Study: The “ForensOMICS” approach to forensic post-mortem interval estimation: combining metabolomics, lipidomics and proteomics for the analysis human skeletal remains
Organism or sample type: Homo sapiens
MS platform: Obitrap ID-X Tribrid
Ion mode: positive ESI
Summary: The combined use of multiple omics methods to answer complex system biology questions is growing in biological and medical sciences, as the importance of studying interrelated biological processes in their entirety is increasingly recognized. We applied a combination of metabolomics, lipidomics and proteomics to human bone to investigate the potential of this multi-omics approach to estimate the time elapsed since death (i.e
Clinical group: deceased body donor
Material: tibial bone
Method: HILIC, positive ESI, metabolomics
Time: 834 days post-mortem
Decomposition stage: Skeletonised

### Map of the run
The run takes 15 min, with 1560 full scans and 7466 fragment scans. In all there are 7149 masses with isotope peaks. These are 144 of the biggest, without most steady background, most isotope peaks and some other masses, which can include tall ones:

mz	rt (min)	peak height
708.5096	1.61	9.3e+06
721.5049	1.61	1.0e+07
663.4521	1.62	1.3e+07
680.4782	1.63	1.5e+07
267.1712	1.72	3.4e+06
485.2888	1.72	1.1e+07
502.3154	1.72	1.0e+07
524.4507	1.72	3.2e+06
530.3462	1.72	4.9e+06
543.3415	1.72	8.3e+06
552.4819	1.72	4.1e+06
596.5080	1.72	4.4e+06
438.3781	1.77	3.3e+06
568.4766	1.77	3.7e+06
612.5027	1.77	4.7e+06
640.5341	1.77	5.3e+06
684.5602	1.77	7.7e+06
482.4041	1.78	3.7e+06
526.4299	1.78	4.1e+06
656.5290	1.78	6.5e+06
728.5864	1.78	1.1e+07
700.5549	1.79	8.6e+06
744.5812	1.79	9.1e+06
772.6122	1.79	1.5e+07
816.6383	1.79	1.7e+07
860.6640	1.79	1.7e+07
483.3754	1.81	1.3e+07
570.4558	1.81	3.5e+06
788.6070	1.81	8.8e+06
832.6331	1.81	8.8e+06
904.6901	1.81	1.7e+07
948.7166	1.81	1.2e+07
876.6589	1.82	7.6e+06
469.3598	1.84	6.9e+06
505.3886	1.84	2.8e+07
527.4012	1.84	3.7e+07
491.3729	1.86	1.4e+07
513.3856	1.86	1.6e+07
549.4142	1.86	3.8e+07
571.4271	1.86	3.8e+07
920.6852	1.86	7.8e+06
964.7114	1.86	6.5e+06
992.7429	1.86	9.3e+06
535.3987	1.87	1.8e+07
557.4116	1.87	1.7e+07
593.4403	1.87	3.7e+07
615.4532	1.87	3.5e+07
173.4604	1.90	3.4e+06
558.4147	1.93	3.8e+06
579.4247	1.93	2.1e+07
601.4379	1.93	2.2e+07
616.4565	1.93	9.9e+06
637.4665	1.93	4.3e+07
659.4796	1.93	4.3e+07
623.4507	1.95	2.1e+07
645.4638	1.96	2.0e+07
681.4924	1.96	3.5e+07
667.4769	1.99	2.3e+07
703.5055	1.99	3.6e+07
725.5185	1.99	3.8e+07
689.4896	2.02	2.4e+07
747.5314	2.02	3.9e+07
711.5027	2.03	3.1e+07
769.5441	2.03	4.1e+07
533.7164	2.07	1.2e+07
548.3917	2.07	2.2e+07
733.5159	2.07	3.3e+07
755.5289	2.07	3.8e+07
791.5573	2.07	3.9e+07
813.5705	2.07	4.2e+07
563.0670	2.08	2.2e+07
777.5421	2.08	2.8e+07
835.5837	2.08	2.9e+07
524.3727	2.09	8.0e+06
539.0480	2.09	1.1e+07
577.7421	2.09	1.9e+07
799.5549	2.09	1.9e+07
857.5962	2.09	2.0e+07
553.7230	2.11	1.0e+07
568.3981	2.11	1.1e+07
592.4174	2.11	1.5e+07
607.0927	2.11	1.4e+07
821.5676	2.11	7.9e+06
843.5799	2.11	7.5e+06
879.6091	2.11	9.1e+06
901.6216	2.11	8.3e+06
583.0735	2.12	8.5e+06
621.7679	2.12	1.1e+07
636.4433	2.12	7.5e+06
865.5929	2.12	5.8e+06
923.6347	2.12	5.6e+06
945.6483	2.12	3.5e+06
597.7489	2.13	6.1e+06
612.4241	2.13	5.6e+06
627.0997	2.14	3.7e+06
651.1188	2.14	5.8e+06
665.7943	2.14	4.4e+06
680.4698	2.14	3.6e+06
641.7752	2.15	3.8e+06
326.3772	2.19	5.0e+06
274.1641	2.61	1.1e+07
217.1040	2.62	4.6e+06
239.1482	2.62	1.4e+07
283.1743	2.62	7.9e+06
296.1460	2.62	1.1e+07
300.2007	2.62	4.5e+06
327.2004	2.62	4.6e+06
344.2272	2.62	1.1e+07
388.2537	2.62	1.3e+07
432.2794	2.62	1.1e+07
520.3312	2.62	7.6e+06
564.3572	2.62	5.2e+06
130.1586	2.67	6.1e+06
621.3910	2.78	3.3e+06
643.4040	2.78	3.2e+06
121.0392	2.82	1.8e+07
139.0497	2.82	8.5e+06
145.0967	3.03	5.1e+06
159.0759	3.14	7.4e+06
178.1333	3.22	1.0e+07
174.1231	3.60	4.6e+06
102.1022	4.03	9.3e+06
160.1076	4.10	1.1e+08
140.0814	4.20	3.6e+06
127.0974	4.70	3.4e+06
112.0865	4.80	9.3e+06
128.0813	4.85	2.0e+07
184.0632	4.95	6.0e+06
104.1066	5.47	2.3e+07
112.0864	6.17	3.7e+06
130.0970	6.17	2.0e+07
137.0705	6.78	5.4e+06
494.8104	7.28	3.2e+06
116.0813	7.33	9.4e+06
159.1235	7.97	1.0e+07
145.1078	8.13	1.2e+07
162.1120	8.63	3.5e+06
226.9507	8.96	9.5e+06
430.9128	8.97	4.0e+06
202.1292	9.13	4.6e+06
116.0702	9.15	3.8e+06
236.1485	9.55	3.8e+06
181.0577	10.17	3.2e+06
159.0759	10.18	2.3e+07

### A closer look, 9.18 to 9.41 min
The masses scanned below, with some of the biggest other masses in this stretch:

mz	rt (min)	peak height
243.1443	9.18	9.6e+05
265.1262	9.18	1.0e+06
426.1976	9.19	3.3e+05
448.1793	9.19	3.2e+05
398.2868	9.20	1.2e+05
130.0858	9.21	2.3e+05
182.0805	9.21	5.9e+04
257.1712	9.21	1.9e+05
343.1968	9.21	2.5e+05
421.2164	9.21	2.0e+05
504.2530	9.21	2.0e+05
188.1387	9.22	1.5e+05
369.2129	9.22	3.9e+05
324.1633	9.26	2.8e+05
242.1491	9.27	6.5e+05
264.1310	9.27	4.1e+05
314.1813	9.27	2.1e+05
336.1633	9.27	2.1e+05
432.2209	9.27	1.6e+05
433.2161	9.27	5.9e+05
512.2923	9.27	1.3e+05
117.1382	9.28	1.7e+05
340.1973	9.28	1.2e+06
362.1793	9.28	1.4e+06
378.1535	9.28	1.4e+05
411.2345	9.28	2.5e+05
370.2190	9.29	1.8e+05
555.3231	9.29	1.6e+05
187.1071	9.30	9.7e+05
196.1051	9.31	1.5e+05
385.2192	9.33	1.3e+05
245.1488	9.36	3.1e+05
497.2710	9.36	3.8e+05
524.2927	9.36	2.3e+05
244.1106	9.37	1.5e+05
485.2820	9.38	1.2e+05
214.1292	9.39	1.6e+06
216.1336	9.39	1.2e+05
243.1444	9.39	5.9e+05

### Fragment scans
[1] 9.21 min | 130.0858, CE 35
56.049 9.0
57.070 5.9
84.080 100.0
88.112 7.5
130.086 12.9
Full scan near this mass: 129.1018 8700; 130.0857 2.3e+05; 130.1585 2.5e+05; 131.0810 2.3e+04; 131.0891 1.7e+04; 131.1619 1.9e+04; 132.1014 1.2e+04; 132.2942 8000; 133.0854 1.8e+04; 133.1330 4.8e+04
Ion C6H12NO2+, likely [M+H]+ of C6H11NO2; structure open. Estimated probability 0.95. Likely class: Carboxylic acids and derivatives.
Structure candidates for C6H11NO2 [M+H]+, most likely first: Pipecolic acid, O=C(O)C1CCCCN1 (0.36) | cycloleucine, NC1(C(=O)O)CCCC1 (0.04) | N-Methyl-L-proline, CN1CCCC1C(=O)O (0.04) | something else (0.56)
Assigned peaks: 56.049 = C3H6N+ loss of C3H6O2 | 57.070 = C4H9+ loss of C2H3NO2 | 84.080 = C5H10N+ loss of CH2O2 | 130.086 = precursor

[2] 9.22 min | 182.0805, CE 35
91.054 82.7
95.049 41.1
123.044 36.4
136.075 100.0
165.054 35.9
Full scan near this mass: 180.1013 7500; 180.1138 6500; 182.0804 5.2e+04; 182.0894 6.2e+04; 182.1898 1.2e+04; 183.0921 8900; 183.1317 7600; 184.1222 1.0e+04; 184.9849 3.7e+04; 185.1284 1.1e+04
[M+H]+, C9H11NO3, c1cc(CC(N)C(=O)O)ccc1O, Tyrosine [level 2] A positional isomer or stereoisomer could give the same spectrum.
Assigned peaks: 91.054 = C7H7+ benzyl/tropylium | 95.049 = C6H7O+ (piece *c1ccc(O)cc1) | 123.044 = C7H7O2+ loss of C2H5NO | 136.075 = C8H10NO+ tyrosine immonium | 165.054 = C9H9O3+ loss of NH3

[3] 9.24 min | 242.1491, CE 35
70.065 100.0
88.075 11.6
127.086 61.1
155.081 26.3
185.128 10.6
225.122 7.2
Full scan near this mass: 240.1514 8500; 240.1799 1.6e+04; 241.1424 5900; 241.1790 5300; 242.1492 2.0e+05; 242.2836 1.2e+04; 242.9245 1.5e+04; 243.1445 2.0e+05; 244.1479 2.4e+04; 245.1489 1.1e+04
Ion formula C11H20N3O3+; adduct and structure open. Estimated probability 1.00.
Assigned peaks: 70.065 = C4H8N+ | 88.075 = C4H10NO+ | 127.086 = C6H11N2O+ | 155.081 = C7H11N2O2+ loss of C4H9NO | 185.128 = C9H17N2O2+ loss of C2H3NO | 225.122 = C11H17N2O3+ loss of NH3

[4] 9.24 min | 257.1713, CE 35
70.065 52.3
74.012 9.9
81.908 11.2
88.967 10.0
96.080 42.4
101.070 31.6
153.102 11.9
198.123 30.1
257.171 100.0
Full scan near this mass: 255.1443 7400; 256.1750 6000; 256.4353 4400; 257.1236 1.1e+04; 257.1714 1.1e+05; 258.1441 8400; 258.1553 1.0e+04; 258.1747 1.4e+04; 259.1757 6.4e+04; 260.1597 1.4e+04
Unknown.

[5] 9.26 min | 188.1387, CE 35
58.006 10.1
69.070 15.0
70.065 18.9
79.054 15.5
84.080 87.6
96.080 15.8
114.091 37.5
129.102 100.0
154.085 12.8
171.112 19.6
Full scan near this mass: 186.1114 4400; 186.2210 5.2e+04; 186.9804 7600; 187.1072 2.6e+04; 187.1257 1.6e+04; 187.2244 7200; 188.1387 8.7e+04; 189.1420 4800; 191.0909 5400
Ion C8H18N3O2+, likely [M+H]+ of C8H17N3O2; structure open. Estimated probability 0.91.
Structure candidates for C8H17N3O2 [M+H]+, most likely first: 6-amino-N-(2-amino-2-oxoethyl)hexanamide, NCCCCCC(=O)NCC(N)=O (0.12) | NCCCCCC(=O)NC(=O)CN (in silico) (0.08) | something else (0.80)
Assigned peaks: 69.070 = C5H9+ | 70.065 = C4H8N+ | 79.054 = C6H7+ | 84.080 = C5H10N+ | 96.080 = C6H10N+ loss of C2H8N2O2 | 114.091 = C6H12NO+ loss of C2H6N2O | 129.102 = C6H13N2O+ loss of C2H5NO | 171.112 = C8H15N2O2+ loss of NH3

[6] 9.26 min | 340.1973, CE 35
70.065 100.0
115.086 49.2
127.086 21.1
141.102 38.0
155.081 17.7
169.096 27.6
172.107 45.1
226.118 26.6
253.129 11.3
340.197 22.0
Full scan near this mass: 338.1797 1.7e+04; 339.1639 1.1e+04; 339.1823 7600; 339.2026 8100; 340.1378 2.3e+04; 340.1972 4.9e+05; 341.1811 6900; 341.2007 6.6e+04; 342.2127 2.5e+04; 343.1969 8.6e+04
Ion C15H26N5O4+, likely [M+H]+ of C15H25N5O4; structure open. Estimated probability 0.99.
Structure candidates for C15H25N5O4 [M+H]+, most likely first: CC(NC(=O)C1CCCN1)C(=O)NCC(=O)N1CCCC1C(N)=O (in silico) (0.15) | something else (0.85)
Assigned peaks: 70.065 = C4H8N+ | 115.086 = C5H11N2O+ | 127.086 = C6H11N2O+ | 141.102 = C7H13N2O+ | 155.081 = C7H11N2O2+ | 169.096 = C8H13N2O2+ | 172.107 = C7H14N3O2+ | 226.118 = C10H16N3O3+ | 253.129 = C11H17N4O3+ loss of C4H9NO | 340.197 = precursor

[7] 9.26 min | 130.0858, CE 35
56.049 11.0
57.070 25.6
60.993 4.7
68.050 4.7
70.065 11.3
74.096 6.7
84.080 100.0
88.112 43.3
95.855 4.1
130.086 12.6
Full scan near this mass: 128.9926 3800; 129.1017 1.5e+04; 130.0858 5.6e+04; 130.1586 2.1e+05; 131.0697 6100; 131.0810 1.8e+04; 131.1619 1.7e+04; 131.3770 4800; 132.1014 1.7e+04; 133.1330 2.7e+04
Ion C6H12NO2+, likely [M+H]+ of C6H11NO2; structure open. Estimated probability 0.93.
Structure candidates for C6H11NO2 [M+H]+, most likely first: 2-iminohexanoic acid, CCCCC(=N)C(=O)O (0.04) | 2-imino-3-methylpentanoic acid, CCC(C)C(=N)C(=O)O (0.04) | Pipecolic acid, O=C(O)C1CCCCN1 (0.03) | something else (0.89)
Assigned peaks: 56.049 = C3H6N+ loss of C3H6O2 | 57.070 = C4H9+ loss of C2H3NO2 | 70.065 = C4H8N+ loss of C2H4O2 | 74.096 = C4H12N+ loss of C2O2 | 84.080 = C5H10N+ loss of CH2O2 | 130.086 = precursor

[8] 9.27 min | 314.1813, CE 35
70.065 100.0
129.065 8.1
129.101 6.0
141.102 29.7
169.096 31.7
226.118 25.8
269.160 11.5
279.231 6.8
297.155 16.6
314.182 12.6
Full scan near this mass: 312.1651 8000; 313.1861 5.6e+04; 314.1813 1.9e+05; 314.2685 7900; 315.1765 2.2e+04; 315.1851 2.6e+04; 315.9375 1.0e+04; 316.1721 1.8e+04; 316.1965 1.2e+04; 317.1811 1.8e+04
Ion C13H24N5O4+, likely [M+H]+ of C13H23N5O4; structure open. Estimated probability 0.95. Likely class: Polypeptides.
Assigned peaks: 70.065 = C4H8N+ | 129.065 = C5H9N2O2+ | 129.101 = C6H13N2O+ | 141.102 = C7H13N2O+ | 169.096 = C8H13N2O2+ | 226.118 = C10H16N3O3+ loss of C3H8N2O | 269.160 = C12H21N4O3+ loss of CH3NO | 297.155 = C13H21N4O4+ loss of NH3 | 314.182 = precursor

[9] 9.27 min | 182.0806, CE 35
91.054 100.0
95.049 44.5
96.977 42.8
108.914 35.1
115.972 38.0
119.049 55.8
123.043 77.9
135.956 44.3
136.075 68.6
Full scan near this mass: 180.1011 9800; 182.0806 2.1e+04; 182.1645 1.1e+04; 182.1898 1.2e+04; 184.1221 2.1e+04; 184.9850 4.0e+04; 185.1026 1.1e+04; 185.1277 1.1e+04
Tentative: Tyrosine (C9H11NO3, [M+H]+), NC(Cc1ccc(O)cc1)C(=O)O, or a close isomer.
Assigned peaks: 91.054 = C7H7+ loss of C2H5NO3 | 95.049 = C6H7O+ loss of C3H5NO2 | 119.049 = C8H7O+ loss of CH5NO2 | 123.043 = C7H7O2+ loss of C2H5NO | 136.075 = C8H10NO+ loss of CH2O2

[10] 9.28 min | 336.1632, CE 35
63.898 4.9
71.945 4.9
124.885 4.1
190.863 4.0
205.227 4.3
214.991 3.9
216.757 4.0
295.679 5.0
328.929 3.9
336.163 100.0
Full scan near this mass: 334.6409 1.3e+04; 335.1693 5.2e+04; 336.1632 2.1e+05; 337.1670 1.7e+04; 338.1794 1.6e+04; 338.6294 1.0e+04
Ion formula C13H23N5NaO4+; adduct and structure open. Another ion of the same compound would help confirm this.

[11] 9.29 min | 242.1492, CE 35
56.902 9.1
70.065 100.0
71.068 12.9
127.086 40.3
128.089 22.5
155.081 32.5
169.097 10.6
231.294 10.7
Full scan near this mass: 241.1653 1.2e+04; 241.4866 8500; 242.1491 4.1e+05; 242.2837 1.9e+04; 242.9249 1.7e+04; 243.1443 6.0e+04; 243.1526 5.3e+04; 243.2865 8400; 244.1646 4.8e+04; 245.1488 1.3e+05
[M+H]+ of C11H19N3O3; a weak lead is NCC(=O)N1CCCC1C(=O)N1CCOCC1 or something close to it. Estimated probability 0.51.
Assigned peaks: 70.065 = C4H8N+ | 127.086 = C6H11N2O+ | 155.081 = C7H11N2O2+ loss of C4H9NO | 169.097 = C8H13N2O2+ loss of C3H7NO

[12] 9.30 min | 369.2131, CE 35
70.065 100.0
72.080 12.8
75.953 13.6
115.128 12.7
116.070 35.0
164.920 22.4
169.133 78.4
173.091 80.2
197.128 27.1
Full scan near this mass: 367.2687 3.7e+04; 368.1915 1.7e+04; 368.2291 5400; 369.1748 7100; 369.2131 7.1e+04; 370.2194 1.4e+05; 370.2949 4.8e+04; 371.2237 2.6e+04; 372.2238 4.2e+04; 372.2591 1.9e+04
Unassigned.

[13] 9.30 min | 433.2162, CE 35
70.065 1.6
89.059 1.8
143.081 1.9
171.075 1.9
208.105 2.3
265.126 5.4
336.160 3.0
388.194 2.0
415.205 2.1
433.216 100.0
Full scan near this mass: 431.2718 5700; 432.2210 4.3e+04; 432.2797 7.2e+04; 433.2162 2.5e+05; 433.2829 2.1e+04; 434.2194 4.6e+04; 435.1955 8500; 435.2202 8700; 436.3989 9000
Losses from the precursor: H2O to 415.205, CH3NO to 388.194.

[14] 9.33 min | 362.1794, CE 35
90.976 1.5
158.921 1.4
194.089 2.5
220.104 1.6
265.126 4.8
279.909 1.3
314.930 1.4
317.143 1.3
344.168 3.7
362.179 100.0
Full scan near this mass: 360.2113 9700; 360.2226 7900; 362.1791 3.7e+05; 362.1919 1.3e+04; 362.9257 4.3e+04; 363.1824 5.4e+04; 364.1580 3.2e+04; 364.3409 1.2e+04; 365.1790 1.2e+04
Appears at about the same time as scan 6, and together they fit one molecule, C15H25N5O4, as [M+H]+ there and [M+Na]+ here. That would make the ion C15H25N5NaO4+.
Structure candidates for C15H25N5O4 [M+Na]+, most likely first: CC(NC(=O)C1CCCN1)C(=O)N1CCCC1C(=O)NCC(N)=O (in silico) (0.12) | something else (0.88)
Assigned peaks: 194.089 = C7H13N3NaO2+ | 220.104 = C9H15N3NaO2+ | 265.126 = C10H18N4NaO3+ loss of C5H7NO | 317.143 = C13H20N5NaO3+• | 344.168 = C15H23N5NaO3+ loss of H2O | 362.179 = precursor

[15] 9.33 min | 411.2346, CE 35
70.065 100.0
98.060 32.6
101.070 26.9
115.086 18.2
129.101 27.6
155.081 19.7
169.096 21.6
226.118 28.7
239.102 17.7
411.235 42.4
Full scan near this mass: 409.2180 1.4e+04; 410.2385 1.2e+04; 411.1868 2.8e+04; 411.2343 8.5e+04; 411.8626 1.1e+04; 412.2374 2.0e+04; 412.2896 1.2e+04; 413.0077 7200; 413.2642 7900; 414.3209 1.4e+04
Unknown.

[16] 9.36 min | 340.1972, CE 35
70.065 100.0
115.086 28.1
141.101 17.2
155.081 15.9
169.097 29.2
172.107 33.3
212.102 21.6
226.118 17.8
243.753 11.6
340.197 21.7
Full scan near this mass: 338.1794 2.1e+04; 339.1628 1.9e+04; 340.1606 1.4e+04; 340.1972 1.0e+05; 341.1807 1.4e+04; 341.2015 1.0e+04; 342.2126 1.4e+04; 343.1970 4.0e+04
Ion C15H26N5O4+, likely [M+H]+ of C15H25N5O4; structure open. Estimated probability 0.96.
Structure candidates for C15H25N5O4 [M+H]+, most likely first: CC(NC(=O)C1CCCN1)C(=O)NCC(=O)N1CCCC1C(N)=O (in silico) (0.15) | something else (0.85)
Assigned peaks: 70.065 = C4H8N+ | 115.086 = C5H11N2O+ | 141.101 = C7H13N2O+ | 155.081 = C7H11N2O2+ | 169.097 = C8H13N2O2+ | 172.107 = C7H14N3O2+ | 212.102 = C9H14N3O3+ | 226.118 = C10H16N3O3+ | 340.197 = precursor

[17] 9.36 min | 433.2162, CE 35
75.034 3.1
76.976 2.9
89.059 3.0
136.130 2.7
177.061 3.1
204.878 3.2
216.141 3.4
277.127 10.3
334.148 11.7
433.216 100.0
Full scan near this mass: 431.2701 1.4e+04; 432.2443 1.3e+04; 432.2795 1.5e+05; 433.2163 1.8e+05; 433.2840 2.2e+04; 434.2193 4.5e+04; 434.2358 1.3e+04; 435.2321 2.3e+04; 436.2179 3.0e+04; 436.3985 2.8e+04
Unknown.

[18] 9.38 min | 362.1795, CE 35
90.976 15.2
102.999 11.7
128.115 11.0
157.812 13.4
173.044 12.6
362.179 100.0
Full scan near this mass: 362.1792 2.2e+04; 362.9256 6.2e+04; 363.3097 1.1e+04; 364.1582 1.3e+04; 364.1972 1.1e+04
Comes out with scan 6, and the two masses fit one molecule, C15H25N5O4, as [M+H]+ there and [M+Na]+ here. So this ion is probably C15H25N5NaO4+.

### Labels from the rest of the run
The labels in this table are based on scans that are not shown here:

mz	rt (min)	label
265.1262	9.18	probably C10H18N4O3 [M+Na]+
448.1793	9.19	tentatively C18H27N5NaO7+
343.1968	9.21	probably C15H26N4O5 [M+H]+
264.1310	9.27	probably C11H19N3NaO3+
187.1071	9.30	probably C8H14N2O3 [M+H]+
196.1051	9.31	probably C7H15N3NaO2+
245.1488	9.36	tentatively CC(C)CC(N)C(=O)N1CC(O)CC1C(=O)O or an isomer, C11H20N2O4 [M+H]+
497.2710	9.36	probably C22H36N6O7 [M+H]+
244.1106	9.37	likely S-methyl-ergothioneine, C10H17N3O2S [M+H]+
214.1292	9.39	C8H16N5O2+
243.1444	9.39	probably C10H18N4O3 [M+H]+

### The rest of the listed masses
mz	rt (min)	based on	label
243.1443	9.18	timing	probably [M+H]+ of the molecule that gives 265.1262 (C10H18N4O3)
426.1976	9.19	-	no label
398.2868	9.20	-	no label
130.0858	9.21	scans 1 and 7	probably C6H11NO2 [M+H]+
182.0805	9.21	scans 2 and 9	putatively Tyrosine, C9H11NO3 [M+H]+
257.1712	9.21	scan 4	no label
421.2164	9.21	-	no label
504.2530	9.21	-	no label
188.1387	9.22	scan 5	probably C8H17N3O2 [M+H]+
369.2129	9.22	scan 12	no label
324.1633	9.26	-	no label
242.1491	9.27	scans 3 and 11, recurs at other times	tentatively NCC(=O)N1CCCC1C(=O)N1CCOCC1 or an isomer, C11H19N3O3 [M+H]+ (perhaps background, or a peak's tail)
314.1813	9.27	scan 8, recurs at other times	probably C13H23N5O4 [M+H]+ (perhaps background, or a peak's tail)
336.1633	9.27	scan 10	probably C13H23N5NaO4+
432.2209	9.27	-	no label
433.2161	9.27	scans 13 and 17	no label
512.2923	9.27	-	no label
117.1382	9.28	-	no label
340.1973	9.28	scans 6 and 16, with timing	probably [M+H]+ of the molecule that gives 362.1793 (tentatively C15H25N5O4)
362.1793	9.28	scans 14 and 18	tentatively C15H25N5NaO4+, which with 340.1973 and 378.1535 fits [M+Na]+ of C15H25N5O4
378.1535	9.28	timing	probably [M+K]+ of the molecule that gives 362.1793 (tentatively C15H25N5O4)
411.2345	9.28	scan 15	no label
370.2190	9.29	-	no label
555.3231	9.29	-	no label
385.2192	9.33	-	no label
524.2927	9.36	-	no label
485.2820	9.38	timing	probably [2M+H]+ of the molecule that gives 243.1444 (C10H18N4O3)
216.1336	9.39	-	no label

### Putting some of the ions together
- At 9.18 min, 2 masses probably come from one molecule, C10H18N4O3: 265.1262 [M+Na]+ and 243.1443 [M+H]+.
- At 9.28 min, 3 masses probably come from one molecule, C15H25N5O4: 362.1793 [M+Na]+, 340.1973 [M+H]+ and 378.1535 [M+K]+.
- At 9.39 min, 2 masses probably come from one molecule, C10H18N4O3: 243.1444 [M+H]+ and 485.2820 [2M+H]+.